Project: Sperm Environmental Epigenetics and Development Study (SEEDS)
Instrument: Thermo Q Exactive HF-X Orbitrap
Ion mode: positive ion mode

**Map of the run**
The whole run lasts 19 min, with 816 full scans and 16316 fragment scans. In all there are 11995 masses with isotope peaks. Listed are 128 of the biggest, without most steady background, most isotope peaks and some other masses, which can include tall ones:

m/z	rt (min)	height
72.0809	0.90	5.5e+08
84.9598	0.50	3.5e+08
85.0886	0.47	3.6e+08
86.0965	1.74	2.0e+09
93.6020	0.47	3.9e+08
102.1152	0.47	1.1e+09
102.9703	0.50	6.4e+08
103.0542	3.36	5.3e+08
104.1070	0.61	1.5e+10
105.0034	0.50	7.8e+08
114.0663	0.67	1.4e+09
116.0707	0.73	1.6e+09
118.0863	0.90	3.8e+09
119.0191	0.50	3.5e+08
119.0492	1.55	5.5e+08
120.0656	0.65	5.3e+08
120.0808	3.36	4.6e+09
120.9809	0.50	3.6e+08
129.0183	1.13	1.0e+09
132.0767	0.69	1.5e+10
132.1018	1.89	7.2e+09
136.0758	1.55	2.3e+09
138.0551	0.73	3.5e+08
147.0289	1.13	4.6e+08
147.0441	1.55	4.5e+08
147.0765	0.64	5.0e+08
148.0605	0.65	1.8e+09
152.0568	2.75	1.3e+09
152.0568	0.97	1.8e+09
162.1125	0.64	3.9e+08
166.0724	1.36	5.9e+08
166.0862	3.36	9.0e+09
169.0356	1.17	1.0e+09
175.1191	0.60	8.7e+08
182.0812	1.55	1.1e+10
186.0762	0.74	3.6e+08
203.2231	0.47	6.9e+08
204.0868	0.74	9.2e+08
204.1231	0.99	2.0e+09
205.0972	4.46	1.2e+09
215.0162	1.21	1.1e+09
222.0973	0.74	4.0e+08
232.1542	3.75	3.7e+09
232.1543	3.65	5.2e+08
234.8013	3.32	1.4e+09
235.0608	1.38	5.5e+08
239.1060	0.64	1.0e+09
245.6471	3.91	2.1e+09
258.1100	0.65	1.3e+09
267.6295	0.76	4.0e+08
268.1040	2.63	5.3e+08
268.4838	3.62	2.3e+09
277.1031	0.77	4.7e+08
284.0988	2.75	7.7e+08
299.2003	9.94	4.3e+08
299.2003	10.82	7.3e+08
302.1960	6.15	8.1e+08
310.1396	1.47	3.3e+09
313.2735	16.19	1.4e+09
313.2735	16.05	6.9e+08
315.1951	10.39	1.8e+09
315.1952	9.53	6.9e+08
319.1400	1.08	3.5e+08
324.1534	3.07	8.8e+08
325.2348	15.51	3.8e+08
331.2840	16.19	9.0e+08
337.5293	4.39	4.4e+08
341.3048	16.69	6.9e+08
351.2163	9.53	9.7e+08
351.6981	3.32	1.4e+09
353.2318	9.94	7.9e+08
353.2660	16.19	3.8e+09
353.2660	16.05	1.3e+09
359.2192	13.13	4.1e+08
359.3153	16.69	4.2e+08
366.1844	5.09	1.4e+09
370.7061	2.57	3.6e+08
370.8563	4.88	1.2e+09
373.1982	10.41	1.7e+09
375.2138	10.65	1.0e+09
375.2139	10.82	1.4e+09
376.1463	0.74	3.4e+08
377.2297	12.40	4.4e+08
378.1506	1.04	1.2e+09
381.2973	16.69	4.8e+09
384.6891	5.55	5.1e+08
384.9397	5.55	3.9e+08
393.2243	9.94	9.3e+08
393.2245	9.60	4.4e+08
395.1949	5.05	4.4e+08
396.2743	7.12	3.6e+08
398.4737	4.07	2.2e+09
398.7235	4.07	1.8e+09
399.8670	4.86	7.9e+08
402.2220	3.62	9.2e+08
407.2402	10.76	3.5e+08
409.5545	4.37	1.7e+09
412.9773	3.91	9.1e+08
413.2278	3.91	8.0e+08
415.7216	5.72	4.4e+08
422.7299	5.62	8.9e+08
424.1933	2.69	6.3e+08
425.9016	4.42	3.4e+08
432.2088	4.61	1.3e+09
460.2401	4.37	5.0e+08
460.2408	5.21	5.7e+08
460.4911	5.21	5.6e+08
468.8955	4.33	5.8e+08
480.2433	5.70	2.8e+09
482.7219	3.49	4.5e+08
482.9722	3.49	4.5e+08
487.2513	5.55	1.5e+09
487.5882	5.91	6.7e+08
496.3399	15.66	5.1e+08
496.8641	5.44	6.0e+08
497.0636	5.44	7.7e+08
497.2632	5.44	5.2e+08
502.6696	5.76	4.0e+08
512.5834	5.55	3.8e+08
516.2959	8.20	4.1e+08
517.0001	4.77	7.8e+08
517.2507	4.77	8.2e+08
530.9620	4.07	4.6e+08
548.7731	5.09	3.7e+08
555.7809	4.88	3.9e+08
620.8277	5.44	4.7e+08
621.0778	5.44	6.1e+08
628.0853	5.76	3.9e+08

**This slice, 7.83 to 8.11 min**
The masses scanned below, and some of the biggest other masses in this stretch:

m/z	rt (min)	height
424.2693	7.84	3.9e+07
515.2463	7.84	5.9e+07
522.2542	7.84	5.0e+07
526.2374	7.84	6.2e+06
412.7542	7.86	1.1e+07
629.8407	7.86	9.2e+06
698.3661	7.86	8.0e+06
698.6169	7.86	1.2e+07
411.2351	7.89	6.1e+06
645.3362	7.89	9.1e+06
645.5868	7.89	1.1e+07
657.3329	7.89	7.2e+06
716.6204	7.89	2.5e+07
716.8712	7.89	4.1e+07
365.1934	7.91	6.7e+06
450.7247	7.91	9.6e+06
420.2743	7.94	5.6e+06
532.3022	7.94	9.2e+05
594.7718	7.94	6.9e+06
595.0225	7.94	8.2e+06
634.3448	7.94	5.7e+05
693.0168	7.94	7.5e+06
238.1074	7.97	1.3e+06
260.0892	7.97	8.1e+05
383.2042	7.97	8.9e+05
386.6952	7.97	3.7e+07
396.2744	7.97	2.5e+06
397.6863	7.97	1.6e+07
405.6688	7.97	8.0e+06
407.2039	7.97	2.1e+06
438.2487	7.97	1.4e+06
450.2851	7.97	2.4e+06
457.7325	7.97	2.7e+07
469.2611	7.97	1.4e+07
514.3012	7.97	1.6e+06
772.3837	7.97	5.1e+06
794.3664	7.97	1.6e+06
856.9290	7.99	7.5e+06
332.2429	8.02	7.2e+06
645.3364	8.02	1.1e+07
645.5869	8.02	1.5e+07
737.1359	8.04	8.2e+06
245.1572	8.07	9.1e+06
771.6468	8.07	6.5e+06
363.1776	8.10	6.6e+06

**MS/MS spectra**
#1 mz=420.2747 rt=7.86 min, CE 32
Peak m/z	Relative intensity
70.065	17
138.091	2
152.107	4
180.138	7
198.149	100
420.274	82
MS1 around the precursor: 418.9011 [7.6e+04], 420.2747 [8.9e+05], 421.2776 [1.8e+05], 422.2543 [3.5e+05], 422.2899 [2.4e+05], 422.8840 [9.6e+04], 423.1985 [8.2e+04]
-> Best ion formula, uncertain: C24H38NO5+. Estimated probability 0.66.
Peak formulas, by exact mass:
  420.274: precursor
  198.149: C11H20NO2+
  180.138: C11H18NO+
  70.065: C4H8N+

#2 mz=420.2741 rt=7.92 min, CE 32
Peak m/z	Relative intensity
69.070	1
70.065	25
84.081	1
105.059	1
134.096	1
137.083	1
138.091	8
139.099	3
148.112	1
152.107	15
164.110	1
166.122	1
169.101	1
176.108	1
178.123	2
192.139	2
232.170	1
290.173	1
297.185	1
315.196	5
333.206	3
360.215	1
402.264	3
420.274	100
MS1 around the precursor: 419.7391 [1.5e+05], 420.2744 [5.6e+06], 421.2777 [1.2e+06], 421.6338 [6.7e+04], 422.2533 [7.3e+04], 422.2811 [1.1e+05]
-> Best ion formula, uncertain: C24H38NO5+. Estimated probability 0.83.
Peak formulas, by exact mass:
  420.274: precursor
  402.264: C24H36NO4+ loss of H2O
  333.206: C20H29O4+ loss of C4H9NO
  315.196: C20H27O3+ loss of C4H11NO2
  192.139: C12H18NO+
  178.123: C11H16NO+
  176.108: C11H14NO+
  152.107: C9H14NO+
  138.091: C8H12NO+
  70.065: C4H8N+

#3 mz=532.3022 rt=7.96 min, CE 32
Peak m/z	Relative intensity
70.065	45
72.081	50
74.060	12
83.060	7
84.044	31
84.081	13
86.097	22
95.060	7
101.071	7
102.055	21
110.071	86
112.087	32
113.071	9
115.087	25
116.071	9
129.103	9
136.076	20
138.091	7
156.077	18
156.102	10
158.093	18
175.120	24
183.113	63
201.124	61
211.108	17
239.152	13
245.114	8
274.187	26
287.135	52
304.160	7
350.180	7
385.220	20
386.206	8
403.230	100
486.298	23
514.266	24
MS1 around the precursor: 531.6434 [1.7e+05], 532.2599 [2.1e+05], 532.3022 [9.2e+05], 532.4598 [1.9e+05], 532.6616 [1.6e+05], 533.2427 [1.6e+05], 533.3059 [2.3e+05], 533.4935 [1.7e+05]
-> Neutral losses: CH2O2 to 486.298. By mass alone: 158.093 C6H12N3O2+, 156.102 C8H14NO2+, 156.077 C6H10N3O2+, 136.076 C8H10NO+, 129.103 C6H13N2O+, 116.071 C5H10NO2+, 115.087 C5H11N2O+, 113.071 C5H9N2O+, 112.087 C5H10N3+, 110.071 C5H8N3+, 102.055 C4H8NO2+, 101.071 C4H9N2O+, 95.060 C5H7N2+, 86.097 C5H12N+, 84.081 C5H10N+, 84.044 C4H6NO+, 83.060 C4H7N2+, 74.060 C3H8NO+, 72.081 C4H10N+, 70.065 C4H8N+. Formula: undetermined. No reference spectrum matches.

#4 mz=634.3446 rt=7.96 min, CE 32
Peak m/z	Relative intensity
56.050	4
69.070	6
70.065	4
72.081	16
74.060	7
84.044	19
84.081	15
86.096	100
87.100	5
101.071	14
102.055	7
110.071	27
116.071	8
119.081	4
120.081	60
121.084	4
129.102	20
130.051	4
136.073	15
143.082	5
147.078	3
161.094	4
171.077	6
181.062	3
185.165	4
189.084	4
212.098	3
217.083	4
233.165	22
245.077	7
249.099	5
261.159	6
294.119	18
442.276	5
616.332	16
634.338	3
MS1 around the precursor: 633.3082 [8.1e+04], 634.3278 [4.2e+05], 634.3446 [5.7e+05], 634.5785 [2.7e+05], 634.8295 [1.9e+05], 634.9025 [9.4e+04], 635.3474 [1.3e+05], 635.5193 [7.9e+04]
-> Best ion formula, uncertain: C31H48N5O9+. The call may need more than this one scan. Estimated probability 0.81. The spectrum may be mixed.
Peak formulas, by exact mass:
  634.338: precursor
  616.332: C31H46N5O8+ loss of H2O
  261.159: C15H21N2O2+
  249.099: C11H13N4O3+
  245.077: C9H13N2O6+
  233.165: C14H21N2O+
  185.165: C10H21N2O+
  171.077: C7H11N2O3+
  143.082: C6H11N2O2+
  130.051: C5H8NO3+
  129.102: C6H13N2O+
  120.081: C8H10N+
  116.071: C5H10NO2+
  110.071: C5H8N3+
  102.055: C4H8NO2+
  101.071: C4H9N2O+
  86.096: C5H12N+
  84.081: C5H10N+
  84.044: C4H6NO+
  74.060: C3H8NO+
  72.081: C4H10N+
  70.065: C4H8N+
  69.070: C5H9+

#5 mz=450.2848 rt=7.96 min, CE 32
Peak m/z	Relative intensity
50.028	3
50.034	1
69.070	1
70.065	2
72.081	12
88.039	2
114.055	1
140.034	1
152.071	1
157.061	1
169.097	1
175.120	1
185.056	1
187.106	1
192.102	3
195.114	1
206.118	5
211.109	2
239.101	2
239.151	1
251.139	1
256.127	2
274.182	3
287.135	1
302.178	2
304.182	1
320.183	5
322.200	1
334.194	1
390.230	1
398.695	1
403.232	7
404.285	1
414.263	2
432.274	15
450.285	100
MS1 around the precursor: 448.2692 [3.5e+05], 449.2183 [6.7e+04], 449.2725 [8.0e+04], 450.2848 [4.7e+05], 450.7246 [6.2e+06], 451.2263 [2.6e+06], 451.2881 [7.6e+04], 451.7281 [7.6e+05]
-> Best ion formula, uncertain: C25H40NO6+. A better scan would help confirm this. Estimated probability 0.80. The spectrum may be mixed.
Peak formulas, by exact mass:
  450.285: precursor
  432.274: C25H38NO5+ loss of H2O
  414.263: C25H36NO4+ loss of 2 H2O
  206.118: C12H16NO2+
  192.102: C11H14NO2+
  152.071: C8H10NO2+
  140.034: C6H6NO3+
  114.055: C5H8NO2+
  88.039: C3H6NO2+
  72.081: C4H10N+
  70.065: C4H8N+
  69.070: C5H9+

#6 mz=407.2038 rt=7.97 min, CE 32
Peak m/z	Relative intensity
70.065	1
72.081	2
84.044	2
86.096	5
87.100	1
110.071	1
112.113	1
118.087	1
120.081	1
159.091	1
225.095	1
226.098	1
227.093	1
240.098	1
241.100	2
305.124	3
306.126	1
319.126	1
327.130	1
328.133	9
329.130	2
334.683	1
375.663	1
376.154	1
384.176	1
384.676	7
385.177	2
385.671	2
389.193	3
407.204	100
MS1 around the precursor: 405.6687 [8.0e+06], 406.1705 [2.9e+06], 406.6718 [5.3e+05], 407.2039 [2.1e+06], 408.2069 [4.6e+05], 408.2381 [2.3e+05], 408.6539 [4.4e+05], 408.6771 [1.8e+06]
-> Neutral losses: H2O to 389.193. By mass alone: 159.091 C10H11N2+, 120.081 C8H10N+, 118.087 C5H12NO2+, 86.096 C5H12N+, 84.044 C4H6NO+, 72.081 C4H10N+, 70.065 C4H8N+. Formula: undetermined. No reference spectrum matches.

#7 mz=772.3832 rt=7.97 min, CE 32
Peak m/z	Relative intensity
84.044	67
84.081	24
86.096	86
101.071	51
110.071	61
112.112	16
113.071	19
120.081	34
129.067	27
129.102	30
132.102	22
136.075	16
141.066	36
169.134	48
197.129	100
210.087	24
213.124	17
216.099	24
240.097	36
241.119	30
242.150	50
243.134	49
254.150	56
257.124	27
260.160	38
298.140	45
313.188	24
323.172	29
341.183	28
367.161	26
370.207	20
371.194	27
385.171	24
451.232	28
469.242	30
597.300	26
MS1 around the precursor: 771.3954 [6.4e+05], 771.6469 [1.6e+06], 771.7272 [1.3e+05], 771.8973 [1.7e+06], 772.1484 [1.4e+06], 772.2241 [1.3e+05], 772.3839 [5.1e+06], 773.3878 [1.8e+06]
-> By mass alone: 169.134 C9H17N2O+, 141.066 C6H9N2O2+, 136.075 C8H10NO+, 132.102 C6H14NO2+, 129.102 C6H13N2O+, 120.081 C8H10N+, 113.071 C5H9N2O+, 112.112 C7H14N+, 110.071 C5H8N3+, 101.071 C4H9N2O+, 86.096 C5H12N+, 84.081 C5H10N+, 84.044 C4H6NO+. Formula: undetermined. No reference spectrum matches. The spectrum may be mixed.

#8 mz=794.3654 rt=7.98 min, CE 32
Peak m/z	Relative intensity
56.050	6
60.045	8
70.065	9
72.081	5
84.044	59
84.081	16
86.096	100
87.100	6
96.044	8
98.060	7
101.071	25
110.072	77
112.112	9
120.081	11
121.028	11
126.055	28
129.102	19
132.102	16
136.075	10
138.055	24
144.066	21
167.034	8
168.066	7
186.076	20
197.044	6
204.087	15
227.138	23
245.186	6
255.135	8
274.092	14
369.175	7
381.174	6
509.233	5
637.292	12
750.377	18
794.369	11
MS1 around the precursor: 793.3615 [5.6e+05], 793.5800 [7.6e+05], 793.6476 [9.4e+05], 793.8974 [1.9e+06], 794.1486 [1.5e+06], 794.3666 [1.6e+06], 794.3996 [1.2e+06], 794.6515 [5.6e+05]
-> By mass alone: 168.066 C8H10NO3+, 144.066 C6H10NO3+, 138.055 C7H8NO2+, 132.102 C6H14NO2+, 129.102 C6H13N2O+, 126.055 C6H8NO2+, 120.081 C8H10N+, 112.112 C7H14N+, 110.072 C5H8N3+, 101.071 C4H9N2O+, 98.060 C5H8NO+, 96.044 C5H6NO+, 86.096 C5H12N+, 84.081 C5H10N+, 84.044 C4H6NO+, 70.065 C4H8N+, 60.045 C2H6NO+, 56.050 C3H6N+. Formula: undetermined. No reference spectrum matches. The spectrum may be mixed.

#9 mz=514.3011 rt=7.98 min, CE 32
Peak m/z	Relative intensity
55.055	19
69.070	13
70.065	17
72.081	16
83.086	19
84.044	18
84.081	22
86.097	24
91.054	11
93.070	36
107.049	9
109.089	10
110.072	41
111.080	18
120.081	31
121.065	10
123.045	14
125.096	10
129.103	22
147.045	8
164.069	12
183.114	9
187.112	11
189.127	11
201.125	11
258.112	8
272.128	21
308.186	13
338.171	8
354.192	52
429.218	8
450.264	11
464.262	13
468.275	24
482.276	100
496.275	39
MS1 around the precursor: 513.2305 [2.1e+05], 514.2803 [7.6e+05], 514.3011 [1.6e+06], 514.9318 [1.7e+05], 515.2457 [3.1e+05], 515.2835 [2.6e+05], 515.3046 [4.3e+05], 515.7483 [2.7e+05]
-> Neutral losses: CH4O to 482.276. By mass alone: 125.096 C8H13O+, 123.045 C7H7O2+, 121.065 C8H9O+, 120.081 C8H10N+, 107.049 C7H7O+, 93.070 C7H9+, 91.054 C7H7+, 86.097 C5H12N+, 84.081 C5H10N+, 84.044 C4H6NO+, 83.086 C6H11+, 72.081 C4H10N+, 70.065 C4H8N+, 69.070 C5H9+, 55.055 C4H7+. Formula: undetermined. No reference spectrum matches.

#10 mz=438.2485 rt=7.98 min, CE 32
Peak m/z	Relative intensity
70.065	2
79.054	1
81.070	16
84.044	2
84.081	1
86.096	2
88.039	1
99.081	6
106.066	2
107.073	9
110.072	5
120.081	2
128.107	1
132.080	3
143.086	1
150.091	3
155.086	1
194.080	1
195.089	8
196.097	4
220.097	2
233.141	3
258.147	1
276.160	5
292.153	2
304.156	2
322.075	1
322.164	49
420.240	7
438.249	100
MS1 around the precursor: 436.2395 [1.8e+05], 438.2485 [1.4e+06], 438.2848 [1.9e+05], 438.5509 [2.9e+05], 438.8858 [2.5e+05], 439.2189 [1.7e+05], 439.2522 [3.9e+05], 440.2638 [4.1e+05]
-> Best ion formula, uncertain: C23H36NO7+. Estimated probability 0.51.
Peak formulas, by exact mass:
  438.249: precursor
  322.164: C17H24NO5+ loss of C6H12O2
  304.156: C17H22NO4+ loss of C6H14O3
  276.160: C16H22NO3+ loss of C7H14O4
  196.097: C10H14NO3+
  195.089: C10H13NO3+•
  150.091: C9H12NO+
  132.080: C9H10N+
  120.081: C8H10N+
  107.073: C7H9N+•
  99.081: C6H11O+
  84.044: C4H6NO+
  81.070: C6H9+

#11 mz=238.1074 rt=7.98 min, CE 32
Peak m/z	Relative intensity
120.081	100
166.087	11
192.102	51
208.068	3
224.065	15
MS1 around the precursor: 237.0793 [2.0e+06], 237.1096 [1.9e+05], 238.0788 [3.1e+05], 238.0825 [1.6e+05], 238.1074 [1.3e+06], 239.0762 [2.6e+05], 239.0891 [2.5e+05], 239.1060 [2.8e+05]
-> [M+H]+ of C12H15NO4; best candidate, uncertain: N-lactoyl-phenylalanine, CC(O)C(=O)NC(Cc1ccccc1)C(=O)O. Estimated probability 0.59. Likely class: Carboxylic acids and derivatives.
Candidates for C12H15NO4 [M+H]+, with the chance of each:
  0.59 N-lactoyl-phenylalanine, CC(O)C(=O)NC(Cc1ccccc1)C(=O)O
  0.07 3-hydroxypropionyl phenylalanine, O=C(CCO)NC(Cc1ccccc1)C(=O)O
  0.34 other
Peak formulas, by exact mass:
  192.102: C11H14NO2+ loss of CH2O2
  166.087: C9H12NO2+ loss of C3H4O2
  120.081: C8H10N+ loss of C4H6O4

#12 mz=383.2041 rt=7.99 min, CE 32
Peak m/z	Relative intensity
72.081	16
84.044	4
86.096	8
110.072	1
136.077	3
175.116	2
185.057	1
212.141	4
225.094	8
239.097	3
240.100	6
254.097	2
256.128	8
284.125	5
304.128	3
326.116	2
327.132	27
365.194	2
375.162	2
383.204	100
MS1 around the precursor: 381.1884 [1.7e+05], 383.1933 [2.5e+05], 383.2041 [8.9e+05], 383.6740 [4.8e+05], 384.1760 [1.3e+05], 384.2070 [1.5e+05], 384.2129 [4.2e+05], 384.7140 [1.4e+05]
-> Formula candidates: C16H27N6O5+, score 0.66. Top candidate: [M+H]+ of C16H26N6O5. Under C16H27N6O5+: assigned ions: 365.194 C16H25N6O4+, 284.125 C12H18N3O5+, 185.057 C8H5N6+, 136.077 C8H10NO+, 110.072 C5H8N3+, 86.096 C5H12N+, 84.044 C4H6NO+, 72.081 C4H10N+. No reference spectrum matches.

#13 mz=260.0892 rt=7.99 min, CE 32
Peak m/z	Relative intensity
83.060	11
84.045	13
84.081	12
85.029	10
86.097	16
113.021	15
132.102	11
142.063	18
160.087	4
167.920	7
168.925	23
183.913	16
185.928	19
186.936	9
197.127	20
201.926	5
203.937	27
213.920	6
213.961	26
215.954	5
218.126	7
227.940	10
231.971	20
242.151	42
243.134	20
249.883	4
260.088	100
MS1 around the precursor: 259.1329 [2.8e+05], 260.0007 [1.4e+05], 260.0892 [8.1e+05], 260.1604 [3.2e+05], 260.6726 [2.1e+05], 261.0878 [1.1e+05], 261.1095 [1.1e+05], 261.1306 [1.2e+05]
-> Appears at about the same time as scan 11, and the two masses fit one molecule, C12H15NO4, as [M+H]+ there and [M+Na]+ here. That would make the ion C12H15NNaO4+.

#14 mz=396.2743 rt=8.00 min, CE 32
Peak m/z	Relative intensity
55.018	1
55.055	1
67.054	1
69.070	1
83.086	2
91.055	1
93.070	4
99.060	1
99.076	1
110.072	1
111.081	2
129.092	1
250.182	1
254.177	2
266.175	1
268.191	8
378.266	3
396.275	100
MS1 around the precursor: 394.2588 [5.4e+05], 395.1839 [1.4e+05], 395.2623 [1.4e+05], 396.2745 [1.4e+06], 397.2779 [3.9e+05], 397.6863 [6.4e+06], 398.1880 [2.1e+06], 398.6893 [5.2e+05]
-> Composition C22H38NO5+; not identified further. Estimated probability 0.98.
Peak formulas, by exact mass:
  396.275: precursor
  268.191: C15H26NO3+ loss of C7H12O2
  266.175: C15H24NO3+ loss of C7H14O2
  129.092: C7H13O2+
  111.081: C7H11O+
  93.070: C7H9+
  91.055: C7H7+
  83.086: C6H11+
  69.070: C5H9+
  67.054: C5H7+
  55.055: C4H7+
  55.018: C3H3O+

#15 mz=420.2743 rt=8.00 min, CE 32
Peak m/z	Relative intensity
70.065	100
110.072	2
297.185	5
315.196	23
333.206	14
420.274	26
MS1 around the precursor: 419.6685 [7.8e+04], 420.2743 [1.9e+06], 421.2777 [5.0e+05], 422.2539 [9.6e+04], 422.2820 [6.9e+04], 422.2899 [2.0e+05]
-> Best ion formula, uncertain: C24H38NO5+. Estimated probability 0.83.
Peak formulas, by exact mass:
  420.274: precursor
  333.206: C20H29O4+ loss of C4H9NO
  315.196: C20H27O3+ loss of C4H11NO2
  70.065: C4H8N+

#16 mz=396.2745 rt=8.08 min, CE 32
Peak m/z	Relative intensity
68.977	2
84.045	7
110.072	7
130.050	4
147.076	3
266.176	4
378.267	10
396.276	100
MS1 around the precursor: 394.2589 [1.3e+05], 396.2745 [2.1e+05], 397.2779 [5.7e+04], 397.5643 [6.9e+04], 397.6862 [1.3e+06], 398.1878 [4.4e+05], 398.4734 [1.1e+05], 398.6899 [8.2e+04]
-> Composition C22H38NO5+; not identified further. A better scan would help confirm this.

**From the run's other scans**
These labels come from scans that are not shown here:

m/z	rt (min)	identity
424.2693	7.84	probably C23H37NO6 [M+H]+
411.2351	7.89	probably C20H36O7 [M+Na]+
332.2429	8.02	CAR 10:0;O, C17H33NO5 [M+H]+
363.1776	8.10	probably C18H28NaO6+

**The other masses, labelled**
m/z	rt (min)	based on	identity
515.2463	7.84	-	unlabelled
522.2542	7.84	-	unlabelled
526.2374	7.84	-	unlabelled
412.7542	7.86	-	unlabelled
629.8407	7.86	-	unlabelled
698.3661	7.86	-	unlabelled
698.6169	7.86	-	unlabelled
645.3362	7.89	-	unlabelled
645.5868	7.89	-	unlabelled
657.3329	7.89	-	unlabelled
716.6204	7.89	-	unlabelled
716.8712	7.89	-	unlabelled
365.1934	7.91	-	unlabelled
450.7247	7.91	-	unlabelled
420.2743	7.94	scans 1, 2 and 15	tentatively C24H38NO5+
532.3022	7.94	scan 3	unlabelled
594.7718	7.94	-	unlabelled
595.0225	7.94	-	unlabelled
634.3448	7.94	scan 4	tentatively C31H48N5O9+ (the spectrum may be mixed)
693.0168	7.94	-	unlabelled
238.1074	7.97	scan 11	tentatively N-lactoyl-phenylalanine, C12H15NO4 [M+H]+
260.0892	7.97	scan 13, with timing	probably [M+Na]+ of the molecule that gives 238.1074 (tentatively N-lactoyl-phenylalanine)
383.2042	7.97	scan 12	unlabelled
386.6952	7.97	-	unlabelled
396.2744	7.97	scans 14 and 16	C22H38NO5+
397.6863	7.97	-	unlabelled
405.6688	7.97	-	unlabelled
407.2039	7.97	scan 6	unlabelled
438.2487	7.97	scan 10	tentatively C23H36NO7+
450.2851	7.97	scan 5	tentatively C25H40NO6+ (the spectrum may be mixed)
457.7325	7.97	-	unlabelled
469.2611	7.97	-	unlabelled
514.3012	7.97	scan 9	unlabelled
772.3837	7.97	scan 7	unlabelled
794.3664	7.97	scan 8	unlabelled
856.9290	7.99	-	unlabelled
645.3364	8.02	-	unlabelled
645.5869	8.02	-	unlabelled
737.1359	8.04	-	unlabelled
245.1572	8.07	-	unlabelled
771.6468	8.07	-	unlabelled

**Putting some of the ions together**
- At 7.97 min, 2 masses probably come from one molecule, tentatively N-lactoyl-phenylalanine (C12H15NO4): 238.1074 [M+H]+ and 260.0892 [M+Na]+.